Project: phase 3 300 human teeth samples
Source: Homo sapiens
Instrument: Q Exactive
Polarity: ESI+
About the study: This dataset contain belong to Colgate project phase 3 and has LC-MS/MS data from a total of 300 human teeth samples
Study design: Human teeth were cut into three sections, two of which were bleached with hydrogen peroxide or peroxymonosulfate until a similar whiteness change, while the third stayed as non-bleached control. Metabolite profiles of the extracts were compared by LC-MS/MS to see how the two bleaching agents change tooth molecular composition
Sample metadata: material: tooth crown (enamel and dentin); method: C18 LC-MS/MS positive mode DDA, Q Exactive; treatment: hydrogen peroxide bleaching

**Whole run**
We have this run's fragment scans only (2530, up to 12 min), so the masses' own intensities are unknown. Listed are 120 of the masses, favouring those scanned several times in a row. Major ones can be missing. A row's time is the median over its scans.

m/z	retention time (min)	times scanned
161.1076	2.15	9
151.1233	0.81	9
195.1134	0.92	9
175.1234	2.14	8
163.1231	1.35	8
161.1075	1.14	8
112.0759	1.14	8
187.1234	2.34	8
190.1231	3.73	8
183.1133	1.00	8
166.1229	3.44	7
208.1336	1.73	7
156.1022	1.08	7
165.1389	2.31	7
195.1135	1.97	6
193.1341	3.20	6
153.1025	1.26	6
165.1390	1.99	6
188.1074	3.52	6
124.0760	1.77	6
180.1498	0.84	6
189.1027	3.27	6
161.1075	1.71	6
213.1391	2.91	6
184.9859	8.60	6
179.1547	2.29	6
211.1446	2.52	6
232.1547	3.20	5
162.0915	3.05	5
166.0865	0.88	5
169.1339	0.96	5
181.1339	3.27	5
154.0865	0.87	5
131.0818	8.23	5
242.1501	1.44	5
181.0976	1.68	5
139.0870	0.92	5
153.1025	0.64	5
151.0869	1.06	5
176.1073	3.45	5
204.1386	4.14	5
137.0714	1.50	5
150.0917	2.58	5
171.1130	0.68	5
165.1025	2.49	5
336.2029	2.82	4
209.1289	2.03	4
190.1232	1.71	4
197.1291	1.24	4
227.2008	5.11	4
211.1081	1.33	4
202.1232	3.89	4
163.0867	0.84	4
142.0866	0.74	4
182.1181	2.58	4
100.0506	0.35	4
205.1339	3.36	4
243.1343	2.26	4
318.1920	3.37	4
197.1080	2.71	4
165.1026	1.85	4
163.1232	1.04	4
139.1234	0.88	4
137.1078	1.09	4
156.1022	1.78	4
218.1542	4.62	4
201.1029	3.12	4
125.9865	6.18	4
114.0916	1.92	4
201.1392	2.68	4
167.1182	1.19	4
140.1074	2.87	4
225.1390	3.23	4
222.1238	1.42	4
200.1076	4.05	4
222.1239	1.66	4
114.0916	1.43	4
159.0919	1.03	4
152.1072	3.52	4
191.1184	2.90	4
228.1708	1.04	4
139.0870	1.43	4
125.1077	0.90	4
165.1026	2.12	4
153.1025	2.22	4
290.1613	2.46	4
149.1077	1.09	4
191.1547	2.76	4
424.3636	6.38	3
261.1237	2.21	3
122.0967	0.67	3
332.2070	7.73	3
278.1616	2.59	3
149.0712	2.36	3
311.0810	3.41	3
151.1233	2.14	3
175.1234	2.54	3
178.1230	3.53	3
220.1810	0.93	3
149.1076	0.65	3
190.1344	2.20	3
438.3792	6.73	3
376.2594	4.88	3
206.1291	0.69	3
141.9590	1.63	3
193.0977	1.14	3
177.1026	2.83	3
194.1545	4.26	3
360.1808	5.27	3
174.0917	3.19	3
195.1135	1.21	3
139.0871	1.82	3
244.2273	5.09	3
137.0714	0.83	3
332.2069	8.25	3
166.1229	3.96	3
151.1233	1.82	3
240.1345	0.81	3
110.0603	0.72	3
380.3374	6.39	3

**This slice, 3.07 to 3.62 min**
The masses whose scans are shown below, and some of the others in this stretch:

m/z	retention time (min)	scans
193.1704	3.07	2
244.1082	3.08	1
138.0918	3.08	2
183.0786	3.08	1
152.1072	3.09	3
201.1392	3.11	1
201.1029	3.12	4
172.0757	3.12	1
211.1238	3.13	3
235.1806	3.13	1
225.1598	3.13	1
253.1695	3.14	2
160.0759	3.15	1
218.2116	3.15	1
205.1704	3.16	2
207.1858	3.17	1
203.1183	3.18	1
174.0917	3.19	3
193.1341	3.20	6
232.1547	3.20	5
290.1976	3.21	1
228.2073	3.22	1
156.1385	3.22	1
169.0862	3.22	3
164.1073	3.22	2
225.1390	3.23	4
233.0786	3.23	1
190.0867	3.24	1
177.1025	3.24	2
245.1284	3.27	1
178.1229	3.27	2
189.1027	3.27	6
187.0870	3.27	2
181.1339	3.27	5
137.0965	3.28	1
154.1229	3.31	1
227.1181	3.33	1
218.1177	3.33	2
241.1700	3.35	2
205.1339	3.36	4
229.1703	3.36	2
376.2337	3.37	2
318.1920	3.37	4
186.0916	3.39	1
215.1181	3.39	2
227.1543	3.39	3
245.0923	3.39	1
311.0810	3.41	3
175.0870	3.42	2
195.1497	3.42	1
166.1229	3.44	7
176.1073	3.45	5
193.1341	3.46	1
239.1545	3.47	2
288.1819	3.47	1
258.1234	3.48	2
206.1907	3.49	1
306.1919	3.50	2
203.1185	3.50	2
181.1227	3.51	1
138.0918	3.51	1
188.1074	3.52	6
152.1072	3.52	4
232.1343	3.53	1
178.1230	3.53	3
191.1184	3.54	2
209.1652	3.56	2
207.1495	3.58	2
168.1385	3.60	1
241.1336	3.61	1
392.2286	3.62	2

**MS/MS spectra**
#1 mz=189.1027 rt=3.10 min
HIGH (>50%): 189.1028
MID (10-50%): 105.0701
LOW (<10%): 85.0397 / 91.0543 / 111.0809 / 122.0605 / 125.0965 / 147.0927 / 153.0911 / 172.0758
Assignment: The ion is C11H13N2O+.
Peak assignments: 189.1028 C11H13N2O+ precursor | 172.0758 C11H10NO+ (NH3 lost) | 147.0927 C9H11N2+ (C2H2O lost) | 122.0605 C7H8NO+ (C4H5N lost) | 111.0809 C7H11O+ (C4H2N2 lost) | 105.0701 C8H9+ (C3H4N2O lost) | 91.0543 C7H7+ (C4H6N2O lost) | 85.0397 C3H5N2O+

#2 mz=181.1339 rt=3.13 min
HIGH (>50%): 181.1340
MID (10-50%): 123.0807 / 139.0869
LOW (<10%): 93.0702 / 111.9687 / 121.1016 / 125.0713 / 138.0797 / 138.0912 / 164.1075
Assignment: The ion is C10H17N2O+.
Peak assignments: 181.1340 C10H17N2O+ precursor | 164.1075 C10H14NO+ (NH3 lost) | 139.0869 C7H11N2O+ (C3H6 lost) | 138.0912 C8H12NO+ (C2H5N lost) | 125.0713 C6H9N2O+ (C4H8 lost) | 123.0807 C8H11O+ (C2H6N2 lost) | 121.1016 C9H13+ (CH4N2O lost) | 93.0702 C7H9+ (C3H8N2O lost)

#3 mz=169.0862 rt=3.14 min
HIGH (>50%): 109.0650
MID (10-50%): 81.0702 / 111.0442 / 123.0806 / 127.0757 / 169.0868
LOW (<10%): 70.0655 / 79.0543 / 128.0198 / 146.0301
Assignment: The ion is C9H13O3+.
Peak assignments: 169.0868 C9H13O3+ precursor | 127.0757 C7H11O2+ (C2H2O lost) | 123.0806 C8H11O+ (CH2O2 lost) | 111.0442 C6H7O2+ (C3H6O lost) | 109.0650 C7H9O+ (C2H4O2 lost) | 81.0702 C6H9+ (C3H4O3 lost) | 79.0543 C6H7+ (C3H6O3 lost)

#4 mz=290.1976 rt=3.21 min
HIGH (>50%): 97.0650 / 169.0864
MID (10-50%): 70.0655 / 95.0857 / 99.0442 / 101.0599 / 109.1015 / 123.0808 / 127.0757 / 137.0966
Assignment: The ion is C14H28NO5+.
Peak assignments: 137.0966 C9H13O+ | 127.0757 C7H11O2+ | 123.0808 C8H11O+ | 109.1015 C8H13+ | 101.0599 C5H9O2+ | 99.0442 C5H7O2+ | 97.0650 C6H9O+ | 95.0857 C7H11+

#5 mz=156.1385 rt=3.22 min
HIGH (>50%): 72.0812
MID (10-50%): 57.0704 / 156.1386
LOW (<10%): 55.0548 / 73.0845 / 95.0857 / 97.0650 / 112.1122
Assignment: C9H18NO+; most likely C9H17NO as [M+H]+. No structure assigned.
Peak assignments: 156.1386 C9H18NO+ precursor | 72.0812 C4H10N+ (C5H8O lost) | 57.0704 C4H9+ (C5H9NO lost)

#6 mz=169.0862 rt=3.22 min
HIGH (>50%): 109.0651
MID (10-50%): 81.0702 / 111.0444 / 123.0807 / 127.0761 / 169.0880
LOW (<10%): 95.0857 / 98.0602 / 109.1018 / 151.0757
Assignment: The ion is C9H13O3+.
Peak assignments: 169.0880 C9H13O3+ precursor | 151.0757 C9H11O2+ (H2O lost) | 127.0761 C7H11O2+ (C2H2O lost) | 123.0807 C8H11O+ (CH2O2 lost) | 111.0444 C6H7O2+ (C3H6O lost) | 109.0651 C7H9O+ (C2H4O2 lost) | 95.0857 C7H11+ (C2H2O3 lost) | 81.0702 C6H9+ (C3H4O3 lost)

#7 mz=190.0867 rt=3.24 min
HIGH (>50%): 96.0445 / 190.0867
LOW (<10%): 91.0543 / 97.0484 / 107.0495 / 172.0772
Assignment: The ion is C11H12NO2+.
Peak assignments: 190.0867 C11H12NO2+ precursor | 96.0445 C5H6NO+ (C6H6O lost)

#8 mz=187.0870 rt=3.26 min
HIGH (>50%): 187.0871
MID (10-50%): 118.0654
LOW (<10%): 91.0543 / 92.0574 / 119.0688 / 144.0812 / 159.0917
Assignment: The ion is C11H11N2O+.
Peak assignments: 187.0871 C11H11N2O+ precursor | 159.0917 C10H11N2+ (CO lost) | 144.0812 C10H10N+ (HNCO lost) | 118.0654 C8H8N+ (C3H3NO lost) | 91.0543 C7H7+ (C4H4N2O lost)

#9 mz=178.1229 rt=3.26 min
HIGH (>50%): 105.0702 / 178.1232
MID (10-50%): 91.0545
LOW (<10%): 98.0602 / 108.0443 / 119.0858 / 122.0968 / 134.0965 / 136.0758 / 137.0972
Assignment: The ion is C11H16NO+.
Peak assignments: 178.1232 C11H16NO+ precursor | 137.0972 C9H13O+ (C2H3N lost) | 136.0758 C8H10NO+ (C3H6 lost) | 134.0965 C9H12N+ (C2H4O lost) | 122.0968 C8H12N+ (C3H4O lost) | 119.0858 C9H11+ (C2H5NO lost) | 108.0443 C6H6NO+ (C5H10 lost) | 105.0702 C8H9+ (C3H7NO lost) | 98.0602 C5H8NO+ (C6H8 lost) | 91.0545 C7H7+ (C4H9NO lost)

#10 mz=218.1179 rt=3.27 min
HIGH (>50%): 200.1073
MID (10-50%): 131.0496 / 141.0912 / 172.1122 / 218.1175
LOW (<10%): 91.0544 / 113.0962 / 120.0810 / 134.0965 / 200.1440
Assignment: The ion is C13H16NO2+.
Peak assignments: 218.1175 C13H16NO2+ precursor | 200.1073 C13H14NO+ (H2O lost) | 172.1122 C12H14N+ (CH2O2 lost) | 141.0912 C8H13O2+ (C5H3N lost) | 134.0965 C9H12N+ (C4H4O2 lost) | 131.0496 C9H7O+ (C4H9NO lost) | 120.0810 C8H10N+ (C5H6O2 lost) | 113.0962 C7H13O+ | 91.0544 C7H7+

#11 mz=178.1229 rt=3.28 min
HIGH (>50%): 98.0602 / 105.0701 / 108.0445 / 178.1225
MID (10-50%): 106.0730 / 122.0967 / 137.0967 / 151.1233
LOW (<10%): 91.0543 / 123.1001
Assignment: The ion is C11H16NO+.
Peak assignments: 178.1225 C11H16NO+ precursor | 137.0967 C9H13O+ (C2H3N lost) | 122.0967 C8H12N+ (C3H4O lost) | 108.0445 C6H6NO+ (C5H10 lost) | 105.0701 C8H9+ (C3H7NO lost) | 98.0602 C5H8NO+ (C6H8 lost) | 91.0543 C7H7+ (C4H9NO lost)

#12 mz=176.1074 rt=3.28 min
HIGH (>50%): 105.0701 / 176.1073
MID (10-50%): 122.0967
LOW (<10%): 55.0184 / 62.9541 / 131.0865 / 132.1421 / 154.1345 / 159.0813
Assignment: The ion is C11H14NO+.
Peak assignments: 176.1073 C11H14NO+ precursor | 159.0813 C11H11O+ (NH3 lost) | 122.0967 C8H12N+ (C3H2O lost) | 105.0701 C8H9+ (C3H5NO lost) | 55.0184 C3H3O+

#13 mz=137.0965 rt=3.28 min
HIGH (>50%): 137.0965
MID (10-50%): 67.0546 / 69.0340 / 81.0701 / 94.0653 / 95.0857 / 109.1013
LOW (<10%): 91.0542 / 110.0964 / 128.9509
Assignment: The ion is C9H13O+.
Peak assignments: 137.0965 C9H13O+ precursor | 109.1013 C8H13+ (CO lost) | 95.0857 C7H11+ (C2H2O lost) | 91.0542 C7H7+ (C2H6O lost) | 81.0701 C6H9+ (C3H4O lost) | 69.0340 C4H5O+ (C5H8 lost) | 67.0546 C5H7+ (C4H6O lost)
Ranked candidates for C9H12O [M+H]+: 4-Ethyl-2-methylphenol, CCc1ccc(O)c(C)c1, p=5% | 2-Ethyl-6-methylphenol, CCc1cccc(C)c1O, p=4% | Cc1ccc(C(C)O)cc1, p=4% | 2-Ethyl-4-methylphenol, CCc1cc(C)ccc1O, p=3% | none of these, p=84%

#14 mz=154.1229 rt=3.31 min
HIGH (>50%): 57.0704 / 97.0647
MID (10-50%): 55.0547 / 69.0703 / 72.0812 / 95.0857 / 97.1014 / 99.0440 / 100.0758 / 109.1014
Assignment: The ion is C9H16NO+.
Peak assignments: 109.1014 C8H13+ (CH3NO lost) | 100.0758 C5H10NO+ (C4H6 lost) | 97.1014 C7H13+ (C2H3NO lost) | 97.0647 C6H9O+ (C3H7N lost) | 95.0857 C7H11+ (C2H5NO lost) | 72.0812 C4H10N+ (C5H6O lost) | 69.0703 C5H9+ (C4H7NO lost) | 57.0704 C4H9+ (C5H7NO lost) | 55.0547 C4H7+ (C5H9NO lost)

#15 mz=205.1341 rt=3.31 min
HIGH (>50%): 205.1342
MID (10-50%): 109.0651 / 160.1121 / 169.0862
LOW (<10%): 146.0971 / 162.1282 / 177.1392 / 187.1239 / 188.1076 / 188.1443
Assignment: The ion is C12H17N2O+.
Peak assignments: 205.1342 C12H17N2O+ precursor | 188.1076 C12H14NO+ (NH3 lost) | 187.1239 C12H15N2+ (H2O lost) | 177.1392 C11H17N2+ (CO lost) | 162.1282 C11H16N+ (HNCO lost) | 160.1121 C11H14N+ (CH3NO lost) | 146.0971 C10H12N+ (C2H5NO lost) | 109.0651 C7H9O+ (C5H8N2 lost)

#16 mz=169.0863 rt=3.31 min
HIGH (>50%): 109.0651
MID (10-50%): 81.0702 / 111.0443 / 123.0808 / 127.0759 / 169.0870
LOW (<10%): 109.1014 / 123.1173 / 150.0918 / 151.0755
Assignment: The ion is C9H13O3+.
Peak assignments: 169.0870 C9H13O3+ precursor | 151.0755 C9H11O2+ (H2O lost) | 127.0759 C7H11O2+ (C2H2O lost) | 123.0808 C8H11O+ (CH2O2 lost) | 111.0443 C6H7O2+ (C3H6O lost) | 109.0651 C7H9O+ (C2H4O2 lost) | 81.0702 C6H9+ (C3H4O3 lost)

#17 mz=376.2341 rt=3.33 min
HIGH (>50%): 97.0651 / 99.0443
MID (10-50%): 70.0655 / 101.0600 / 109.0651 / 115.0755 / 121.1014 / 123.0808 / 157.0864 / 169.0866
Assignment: The ion is C18H34NO7+.
Peak assignments: 169.0866 C9H13O3+ | 157.0864 C8H13O3+ | 123.0808 C8H11O+ | 121.1014 C9H13+ | 115.0755 C6H11O2+ | 109.0651 C7H9O+ | 101.0600 C5H9O2+ | 99.0443 C5H7O2+ | 97.0651 C6H9O+

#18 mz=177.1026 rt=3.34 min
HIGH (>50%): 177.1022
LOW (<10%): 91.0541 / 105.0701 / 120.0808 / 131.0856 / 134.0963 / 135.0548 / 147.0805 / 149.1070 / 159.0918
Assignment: The ion is C10H13N2O+.
Peak assignments: 177.1022 C10H13N2O+ precursor | 159.0918 C10H11N2+ (H2O lost) | 149.1070 C9H13N2+ (CO lost) | 135.0548 C7H7N2O+ (C3H6 lost) | 134.0963 C9H12N+ (HNCO lost) | 120.0808 C8H10N+ (C2H3NO lost) | 105.0701 C8H9+ (C2H4N2O lost) | 91.0541 C7H7+ (C3H6N2O lost)

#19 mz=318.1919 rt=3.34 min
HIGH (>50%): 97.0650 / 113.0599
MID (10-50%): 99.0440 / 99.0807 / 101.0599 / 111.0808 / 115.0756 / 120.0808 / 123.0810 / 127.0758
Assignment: The ion is C15H28NO6+.
Peak assignments: 127.0758 C7H11O2+ | 123.0810 C8H11O+ | 115.0756 C6H11O2+ | 113.0599 C6H9O2+ | 111.0808 C7H11O+ | 101.0599 C5H9O2+ | 99.0807 C6H11O+ | 99.0440 C5H7O2+ | 97.0650 C6H9O+

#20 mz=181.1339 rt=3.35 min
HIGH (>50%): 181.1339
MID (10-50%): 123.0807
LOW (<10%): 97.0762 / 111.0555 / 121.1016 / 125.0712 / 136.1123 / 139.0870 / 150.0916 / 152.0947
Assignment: The ion is C10H17N2O+.
Peak assignments: 181.1339 C10H17N2O+ precursor | 152.0947 C8H12N2O+• | 150.0916 C9H12NO+ (CH5N lost) | 139.0870 C7H11N2O+ (C3H6 lost) | 136.1123 C9H14N+ (CH3NO lost) | 125.0712 C6H9N2O+ (C4H8 lost) | 123.0807 C8H11O+ (C2H6N2 lost) | 121.1016 C9H13+ (CH4N2O lost) | 111.0555 C5H7N2O+ (C5H10 lost) | 97.0762 C5H9N2+ (C5H8O lost)

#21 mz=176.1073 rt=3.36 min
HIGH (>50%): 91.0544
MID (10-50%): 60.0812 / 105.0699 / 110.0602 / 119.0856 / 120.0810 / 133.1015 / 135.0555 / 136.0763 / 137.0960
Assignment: The ion is C11H14NO+.
Peak assignments: 137.0960 C9H13O+ (C2HN lost) | 136.0763 C8H10NO+ (C3H4 lost) | 133.1015 C10H13+ (HNCO lost) | 120.0810 C8H10N+ (C3H4O lost) | 119.0856 C9H11+ (C2H3NO lost) | 110.0602 C6H8NO+ (C5H6 lost) | 105.0699 C8H9+ (C3H5NO lost) | 91.0544 C7H7+ (C4H7NO lost) | 60.0812 C3H10N+

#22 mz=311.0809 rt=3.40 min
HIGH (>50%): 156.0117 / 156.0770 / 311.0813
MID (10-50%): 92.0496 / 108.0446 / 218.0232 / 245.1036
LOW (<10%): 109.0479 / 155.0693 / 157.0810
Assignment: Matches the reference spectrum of Sulfadimethoxine. Formula C12H14N4O4S, ion [M+H]+, structure COc1cc(NS(=O)(=O)c2ccc(N)cc2)nc(OC)n1. (Benzenoids > Benzene and substituted derivatives).
Peak assignments: 311.0813 C12H15N4O4S+ precursor | 245.1036 C12H13N4O2+ (H2O2S lost) | 218.0232 C6H8N3O4S+ (C6H7N lost) | 156.0770 C6H10N3O2+ | 156.0117 C6H6NO2S+ | 108.0446 C6H6NO+ | 92.0496 C6H6N+

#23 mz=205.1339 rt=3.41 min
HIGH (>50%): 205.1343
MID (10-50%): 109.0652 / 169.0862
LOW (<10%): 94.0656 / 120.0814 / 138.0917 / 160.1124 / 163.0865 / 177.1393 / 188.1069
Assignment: The ion is C12H17N2O+.
Peak assignments: 205.1343 C12H17N2O+ precursor | 188.1069 C12H14NO+ (NH3 lost) | 177.1393 C11H17N2+ (CO lost) | 163.0865 C9H11N2O+ (C3H6 lost) | 160.1124 C11H14N+ (CH3NO lost) | 138.0917 C8H12NO+ (C4H5N lost) | 120.0814 C8H10N+ (C4H7NO lost) | 109.0652 C7H9O+ (C5H8N2 lost) | 94.0656 C6H8N+

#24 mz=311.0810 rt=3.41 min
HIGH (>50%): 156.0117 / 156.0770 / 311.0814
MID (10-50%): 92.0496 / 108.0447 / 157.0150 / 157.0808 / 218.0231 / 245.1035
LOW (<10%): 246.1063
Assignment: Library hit: Sulfadimethoxine; C12H14N4O4S; [M+H]+; c1(NS(=O)(=O)c2ccc(N)cc2)cc(OC)nc(OC)n1. Ambiguous: Sulfadoxine (COc1ncnc(NS(=O)(=O)c2ccc(N)cc2)c1OC) fits too. Class: Benzenoids > Benzene and substituted derivatives.
Peak assignments: 311.0814 C12H15N4O4S+ precursor | 245.1035 C12H13N4O2+ (H2O2S lost) | 218.0231 C6H8N3O4S+ (C6H7N lost) | 156.0770 C6H10N3O2+ | 156.0117 C6H6NO2S+ | 108.0447 C6H6NO+ | 92.0496 C6H6N+

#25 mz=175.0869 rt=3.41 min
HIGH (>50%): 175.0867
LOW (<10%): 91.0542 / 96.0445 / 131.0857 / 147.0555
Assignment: The ion is C10H11N2O+.
Peak assignments: 175.0867 C10H11N2O+ precursor | 147.0555 C8H7N2O+ (C2H4 lost) | 96.0445 C5H6NO+ (C5H5N lost) | 91.0542 C7H7+ (C3H4N2O lost)

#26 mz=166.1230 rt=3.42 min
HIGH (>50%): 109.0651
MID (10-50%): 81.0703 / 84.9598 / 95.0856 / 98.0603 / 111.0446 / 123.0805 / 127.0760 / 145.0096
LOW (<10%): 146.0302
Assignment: The ion is C10H16NO+.
Peak assignments: 123.0805 C8H11O+ (C2H5N lost) | 109.0651 C7H9O+ (C3H7N lost) | 98.0603 C5H8NO+ (C5H8 lost) | 95.0856 C7H11+ (C3H5NO lost) | 81.0703 C6H9+ (C4H7NO lost)

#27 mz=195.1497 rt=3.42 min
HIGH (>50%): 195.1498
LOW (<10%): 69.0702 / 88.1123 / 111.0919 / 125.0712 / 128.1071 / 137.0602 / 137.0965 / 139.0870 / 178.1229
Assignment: Best ion formula, uncertain: C11H19N2O+.
Peak assignments: 195.1498 C11H19N2O+ precursor | 178.1229 C11H16NO+ (NH3 lost) | 139.0870 C7H11N2O+ (C4H8 lost) | 137.0965 C9H13O+ (C2H6N2 lost) | 128.1071 C7H14NO+ (C4H5N lost) | 125.0712 C6H9N2O+ (C5H10 lost) | 111.0919 C6H11N2+ (C5H8O lost) | 88.1123 C5H14N+ | 69.0702 C5H9+

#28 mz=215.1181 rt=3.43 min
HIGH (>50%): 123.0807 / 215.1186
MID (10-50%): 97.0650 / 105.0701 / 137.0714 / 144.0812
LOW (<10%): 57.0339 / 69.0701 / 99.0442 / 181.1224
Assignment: The ion is C13H15N2O+.
Peak assignments: 215.1186 C13H15N2O+ precursor | 144.0812 C10H10N+ (C3H5NO lost) | 137.0714 C7H9N2O+ (C6H6 lost) | 123.0807 C8H11O+ (C5H4N2 lost) | 105.0701 C8H9+ | 97.0650 C6H9O+ | 69.0701 C5H9+ | 57.0339 C3H5O+

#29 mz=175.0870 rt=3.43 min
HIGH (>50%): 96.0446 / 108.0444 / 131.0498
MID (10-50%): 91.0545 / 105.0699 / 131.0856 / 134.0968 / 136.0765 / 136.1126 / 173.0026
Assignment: C10H11N2O+; most likely C10H10N2O as [M+H]+. No structure assigned.
Peak assignments: 136.0765 C8H10NO+ (C2HN lost) | 131.0498 C9H7O+ (CH4N2 lost) | 108.0444 C6H6NO+ (C4H5N lost) | 105.0699 C8H9+ (C2H2N2O lost) | 96.0446 C5H6NO+ (C5H5N lost) | 91.0545 C7H7+ (C3H4N2O lost)
Ranked candidates for C10H10N2O [M+H]+: N-but-3-ynylpyridine-3-carboxamide, C#CCCNC(=O)c1cccnc1, p=41% | none of these, p=59%

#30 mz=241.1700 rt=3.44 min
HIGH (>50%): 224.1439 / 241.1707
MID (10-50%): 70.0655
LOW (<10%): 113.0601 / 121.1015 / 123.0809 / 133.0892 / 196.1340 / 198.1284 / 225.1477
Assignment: The ion is C16H21N2+.
Peak assignments: 241.1707 C16H21N2+ precursor | 224.1439 C16H18N+ (NH3 lost) | 198.1284 C14H16N+ (C2H5N lost) | 121.1015 C9H13+ | 70.0655 C4H8N+

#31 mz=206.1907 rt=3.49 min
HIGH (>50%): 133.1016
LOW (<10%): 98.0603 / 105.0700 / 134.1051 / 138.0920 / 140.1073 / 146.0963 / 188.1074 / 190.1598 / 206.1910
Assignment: The ion is C14H24N+.
Peak assignments: 206.1910 C14H24N+ precursor | 133.1016 C10H13+ (C4H11N lost)

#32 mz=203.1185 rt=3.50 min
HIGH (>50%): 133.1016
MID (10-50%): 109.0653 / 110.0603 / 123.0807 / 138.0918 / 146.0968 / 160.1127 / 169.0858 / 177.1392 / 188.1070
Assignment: The ion is C12H15N2O+. This scan alone may not settle the call.
Peak assignments: 160.1127 C11H14N+ (HNCO lost) | 146.0968 C10H12N+ (C2H3NO lost) | 138.0918 C8H12NO+ (C4H3N lost) | 133.1016 C10H13+ (C2H2N2O lost) | 123.0807 C8H11O+ (C4H4N2 lost) | 110.0603 C6H8NO+ (C6H7N lost) | 109.0653 C7H9O+ (C5H6N2 lost)

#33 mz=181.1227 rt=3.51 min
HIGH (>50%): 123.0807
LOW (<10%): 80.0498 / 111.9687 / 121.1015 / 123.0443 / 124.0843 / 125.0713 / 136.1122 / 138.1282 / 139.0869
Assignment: C11H17O2+; most likely C11H16O2 as [M+H]+. No structure assigned.
Peak assignments: 123.0807 C8H11O+ (C3H6O lost) | 121.1015 C9H13+ (C2H4O2 lost)
Ranked candidates for C11H16O2 [M+H]+: 3,4,4-trimethyl-5-(2-oxopropyl)cyclopent-2-en-1-one, CC(=O)CC1C(=O)C=C(C)C1(C)C, p=7% | 3-methyl-2-(3-oxobutyl)cyclohex-2-en-1-one, CC(=O)CCC1=C(C)CCCC1=O, p=6% | none of these, p=87%

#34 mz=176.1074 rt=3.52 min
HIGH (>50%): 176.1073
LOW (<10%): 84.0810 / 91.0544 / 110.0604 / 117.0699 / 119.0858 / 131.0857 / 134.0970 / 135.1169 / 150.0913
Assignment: C11H14NO+; most likely C11H13NO as [M+H]+. No structure assigned.
Peak assignments: 176.1073 C11H14NO+ precursor | 150.0913 C9H12NO+ (C2H2 lost) | 134.0970 C9H12N+ (C2H2O lost) | 131.0857 C10H11+ (CH3NO lost) | 119.0858 C9H11+ (C2H3NO lost) | 117.0699 C9H9+ (C2H5NO lost) | 110.0604 C6H8NO+ (C5H6 lost) | 91.0544 C7H7+ (C4H7NO lost) | 84.0810 C5H10N+ (C6H4O lost)

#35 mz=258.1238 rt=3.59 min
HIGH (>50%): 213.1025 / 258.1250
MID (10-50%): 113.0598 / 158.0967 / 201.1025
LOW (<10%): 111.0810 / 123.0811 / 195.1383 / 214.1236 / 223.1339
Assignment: C14H16N3O2+; most likely C14H15N3O2 as [M+H]+. No structure assigned.
Peak assignments: 258.1250 C14H16N3O2+ precursor | 213.1025 C13H13N2O+ (CH3NO lost) | 201.1025 C12H13N2O+ (C2H3NO lost) | 158.0967 C11H12N+ | 123.0811 C8H11O+ | 113.0598 C6H9O2+ | 111.0810 C7H11O+

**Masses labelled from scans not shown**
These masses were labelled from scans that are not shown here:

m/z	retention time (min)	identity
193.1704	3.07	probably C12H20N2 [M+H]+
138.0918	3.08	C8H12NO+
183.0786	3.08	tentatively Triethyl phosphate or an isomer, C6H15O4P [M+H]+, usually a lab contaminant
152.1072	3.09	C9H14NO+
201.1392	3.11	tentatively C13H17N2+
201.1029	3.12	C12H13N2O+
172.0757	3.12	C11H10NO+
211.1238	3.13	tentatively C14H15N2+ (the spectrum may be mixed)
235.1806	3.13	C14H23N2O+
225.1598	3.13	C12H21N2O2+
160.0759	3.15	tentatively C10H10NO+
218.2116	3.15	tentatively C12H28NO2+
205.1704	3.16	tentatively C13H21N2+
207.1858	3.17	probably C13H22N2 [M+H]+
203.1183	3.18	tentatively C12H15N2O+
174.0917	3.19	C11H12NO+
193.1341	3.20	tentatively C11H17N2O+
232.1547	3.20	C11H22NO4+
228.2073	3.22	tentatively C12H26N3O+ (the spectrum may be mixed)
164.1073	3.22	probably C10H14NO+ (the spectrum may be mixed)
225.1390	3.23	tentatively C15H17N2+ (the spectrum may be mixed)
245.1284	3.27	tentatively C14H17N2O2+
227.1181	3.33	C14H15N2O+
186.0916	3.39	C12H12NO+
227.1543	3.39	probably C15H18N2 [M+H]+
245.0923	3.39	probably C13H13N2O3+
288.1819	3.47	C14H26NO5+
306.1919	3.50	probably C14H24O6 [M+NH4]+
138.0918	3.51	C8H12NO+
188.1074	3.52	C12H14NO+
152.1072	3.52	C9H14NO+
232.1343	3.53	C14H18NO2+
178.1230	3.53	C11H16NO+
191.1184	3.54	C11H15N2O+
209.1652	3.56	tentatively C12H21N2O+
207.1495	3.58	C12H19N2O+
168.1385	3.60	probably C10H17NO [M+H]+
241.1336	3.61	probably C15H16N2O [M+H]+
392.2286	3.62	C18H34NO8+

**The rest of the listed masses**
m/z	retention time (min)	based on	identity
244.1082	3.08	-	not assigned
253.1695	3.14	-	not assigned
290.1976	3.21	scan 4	C14H28NO5+
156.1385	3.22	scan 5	probably C9H17NO [M+H]+
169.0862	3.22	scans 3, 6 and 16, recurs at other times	C9H13O3+ (perhaps background, or a peak's tail)
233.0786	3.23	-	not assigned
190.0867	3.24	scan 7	C11H12NO2+
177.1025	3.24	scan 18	C10H13N2O+
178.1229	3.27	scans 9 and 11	C11H16NO+
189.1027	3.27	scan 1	C11H13N2O+
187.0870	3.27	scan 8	C11H11N2O+
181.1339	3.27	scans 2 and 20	C10H17N2O+
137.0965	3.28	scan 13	C9H13O+
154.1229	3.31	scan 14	C9H16NO+
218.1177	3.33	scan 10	C13H16NO2+
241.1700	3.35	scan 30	C16H21N2+
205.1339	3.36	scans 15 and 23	C12H17N2O+
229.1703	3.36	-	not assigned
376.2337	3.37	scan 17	C18H34NO7+
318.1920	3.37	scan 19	C15H28NO6+
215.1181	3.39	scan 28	C13H15N2O+
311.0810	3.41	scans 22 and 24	putatively Sulfadimethoxine, C12H14N4O4S [M+H]+, often an added standard
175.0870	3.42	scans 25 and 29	probably C10H10N2O [M+H]+
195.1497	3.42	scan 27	tentatively C11H19N2O+
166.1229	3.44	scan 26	C10H16NO+
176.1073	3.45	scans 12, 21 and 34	probably C11H13NO [M+H]+
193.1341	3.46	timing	probably [M+NH4]+ of the molecule that gives 176.1073 (C11H13NO)
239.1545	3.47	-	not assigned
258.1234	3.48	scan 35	probably C14H15N3O2 [M+H]+
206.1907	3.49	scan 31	C14H24N+
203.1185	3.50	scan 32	probably C12H15N2O+
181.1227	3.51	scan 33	probably C11H16O2 [M+H]+

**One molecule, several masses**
- At 3.45 min, 2 masses probably come from one molecule, C11H13NO: 176.1073 [M+H]+ and 193.1341 [M+NH4]+.